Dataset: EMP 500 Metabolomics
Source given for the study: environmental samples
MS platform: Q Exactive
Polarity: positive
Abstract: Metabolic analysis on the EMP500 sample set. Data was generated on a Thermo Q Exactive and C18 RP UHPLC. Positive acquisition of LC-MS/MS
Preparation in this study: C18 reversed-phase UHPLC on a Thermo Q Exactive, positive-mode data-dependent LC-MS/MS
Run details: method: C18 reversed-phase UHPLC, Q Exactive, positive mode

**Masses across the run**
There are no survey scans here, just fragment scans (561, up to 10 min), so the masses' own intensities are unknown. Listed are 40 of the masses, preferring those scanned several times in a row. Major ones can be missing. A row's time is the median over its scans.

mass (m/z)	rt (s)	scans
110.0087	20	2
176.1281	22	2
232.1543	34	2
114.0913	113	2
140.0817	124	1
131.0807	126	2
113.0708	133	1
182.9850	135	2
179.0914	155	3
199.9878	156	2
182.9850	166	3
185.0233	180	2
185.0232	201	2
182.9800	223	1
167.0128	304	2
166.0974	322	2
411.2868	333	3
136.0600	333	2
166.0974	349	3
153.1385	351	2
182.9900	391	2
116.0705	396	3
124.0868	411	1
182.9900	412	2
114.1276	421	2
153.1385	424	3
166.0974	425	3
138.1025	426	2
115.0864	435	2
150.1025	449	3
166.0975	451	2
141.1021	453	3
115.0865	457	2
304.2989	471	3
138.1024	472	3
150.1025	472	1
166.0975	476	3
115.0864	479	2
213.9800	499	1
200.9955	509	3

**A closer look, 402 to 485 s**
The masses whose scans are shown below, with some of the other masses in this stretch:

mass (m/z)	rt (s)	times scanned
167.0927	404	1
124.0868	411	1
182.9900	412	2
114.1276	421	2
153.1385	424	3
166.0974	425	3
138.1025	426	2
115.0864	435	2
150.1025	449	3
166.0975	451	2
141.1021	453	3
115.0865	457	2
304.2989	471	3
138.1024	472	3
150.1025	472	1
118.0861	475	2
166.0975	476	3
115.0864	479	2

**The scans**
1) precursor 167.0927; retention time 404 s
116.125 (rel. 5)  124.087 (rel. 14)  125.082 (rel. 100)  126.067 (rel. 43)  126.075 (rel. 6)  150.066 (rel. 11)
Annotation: Ion formula C7H11N4O+; adduct and structure open. Likely class: Organonitrogen compounds.
Annotated peaks:
m/z 124.087 C6H10N3+
m/z 125.082 C5H9N4+
m/z 126.067 C5H8N3O+
m/z 150.066 C7H8N3O+

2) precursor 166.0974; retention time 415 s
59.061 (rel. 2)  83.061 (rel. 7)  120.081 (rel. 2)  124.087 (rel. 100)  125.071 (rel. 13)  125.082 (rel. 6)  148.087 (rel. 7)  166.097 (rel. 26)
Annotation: Ion C8H12N3O+, likely [M+H]+ of C8H11N3O; structure open.
Annotated peaks:
m/z 83.061 C4H7N2+
m/z 124.087 C6H10N3+
m/z 125.071 C6H9N2O+
m/z 148.087 C8H10N3+
m/z 166.097 C8H12N3O+ (precursor)
Structure candidates for C8H11N3O [M+H]+, most likely first:
N-(2,5-dimethylpyrimidin-4-yl)acetamide, CC(=O)Nc1nc(C)ncc1C (in silico) (0.09)
CC(=O)Nc1cnc(C)nc1C (in silico) (0.04)
CC(=O)Nc1nc(C)cnc1C (in silico) (0.04)
something else (0.83)

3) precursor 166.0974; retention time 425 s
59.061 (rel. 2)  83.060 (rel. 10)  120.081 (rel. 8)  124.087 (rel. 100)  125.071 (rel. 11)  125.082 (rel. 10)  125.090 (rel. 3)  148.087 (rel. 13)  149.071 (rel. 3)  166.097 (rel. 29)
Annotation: Ion C8H12N3O+, likely [M+H]+ of C8H11N3O; structure open.
Annotated peaks:
m/z 83.060 C4H7N2+
m/z 124.087 C6H10N3+
m/z 125.071 C6H9N2O+
m/z 148.087 C8H10N3+
m/z 166.097 C8H12N3O+ (precursor)
Structure candidates for C8H11N3O [M+H]+, most likely first:
N-(2,5-dimethylpyrimidin-4-yl)acetamide, CC(=O)Nc1nc(C)ncc1C (in silico) (0.09)
CC(=O)Nc1cnc(C)nc1C (in silico) (0.04)
CC(=O)Nc1nc(C)cnc1C (in silico) (0.04)
something else (0.83)

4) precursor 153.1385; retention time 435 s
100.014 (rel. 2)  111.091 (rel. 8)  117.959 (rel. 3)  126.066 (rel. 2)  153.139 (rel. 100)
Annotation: Ion formula C9H17N2+; adduct and structure open.
Annotated peaks:
m/z 111.091 C6H11N2+
m/z 153.139 C9H17N2+ (precursor)

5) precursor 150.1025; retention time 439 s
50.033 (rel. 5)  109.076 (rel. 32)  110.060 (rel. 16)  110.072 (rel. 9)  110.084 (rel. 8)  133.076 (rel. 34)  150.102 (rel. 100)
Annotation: Ion formula C8H12N3+; adduct and structure open.
Annotated peaks:
m/z 109.076 C6H9N2+
m/z 110.072 C5H8N3+
m/z 133.076 C8H9N2+
m/z 150.102 C8H12N3+ (precursor)

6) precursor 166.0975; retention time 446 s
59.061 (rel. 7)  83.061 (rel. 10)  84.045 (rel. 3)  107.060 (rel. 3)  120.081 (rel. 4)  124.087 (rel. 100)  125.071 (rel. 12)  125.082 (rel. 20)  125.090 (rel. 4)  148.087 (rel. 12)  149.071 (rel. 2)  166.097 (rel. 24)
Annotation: Ion C8H12N3O+, likely [M+H]+ of C8H11N3O; structure open.
Annotated peaks:
m/z 59.061 C2H7N2+
m/z 83.061 C4H7N2+
m/z 124.087 C6H10N3+
m/z 125.071 C6H9N2O+
m/z 148.087 C8H10N3+
m/z 166.097 C8H12N3O+ (precursor)
Structure candidates for C8H11N3O [M+H]+, most likely first:
N-(2,5-dimethylpyrimidin-4-yl)acetamide, CC(=O)Nc1nc(C)ncc1C (in silico) (0.09)
CC(=O)Nc1cnc(C)nc1C (in silico) (0.04)
CC(=O)Nc1nc(C)cnc1C (in silico) (0.04)
something else (0.83)

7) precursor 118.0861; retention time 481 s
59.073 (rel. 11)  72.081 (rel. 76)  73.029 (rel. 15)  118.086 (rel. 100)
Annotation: Ion formula C5H12NO2+; adduct and structure open. Likely class: Carboxylic acids and derivatives.
Annotated peaks:
m/z 72.081 C4H10N+
m/z 73.029 C3H5O2+
m/z 118.086 C5H12NO2+ (precursor)

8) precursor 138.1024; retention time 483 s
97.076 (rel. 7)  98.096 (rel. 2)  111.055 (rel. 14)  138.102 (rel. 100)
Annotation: Ion formula C7H12N3+; adduct and structure open.

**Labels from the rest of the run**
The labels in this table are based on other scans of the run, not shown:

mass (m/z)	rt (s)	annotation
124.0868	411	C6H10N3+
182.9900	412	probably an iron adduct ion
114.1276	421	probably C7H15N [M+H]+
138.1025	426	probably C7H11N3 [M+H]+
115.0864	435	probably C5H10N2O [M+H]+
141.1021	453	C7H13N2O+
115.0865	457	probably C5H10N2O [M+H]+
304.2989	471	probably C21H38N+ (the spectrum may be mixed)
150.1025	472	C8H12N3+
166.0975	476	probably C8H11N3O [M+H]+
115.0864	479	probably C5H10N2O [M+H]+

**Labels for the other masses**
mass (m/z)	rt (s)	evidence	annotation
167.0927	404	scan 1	C7H11N4O+
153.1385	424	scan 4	C9H17N2+
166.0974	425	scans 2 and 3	probably C8H11N3O [M+H]+
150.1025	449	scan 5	C8H12N3+
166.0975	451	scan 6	probably C8H11N3O [M+H]+
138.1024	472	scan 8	probably C7H12N3+
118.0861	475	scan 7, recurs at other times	C5H12NO2+ (perhaps background, or a peak's tail)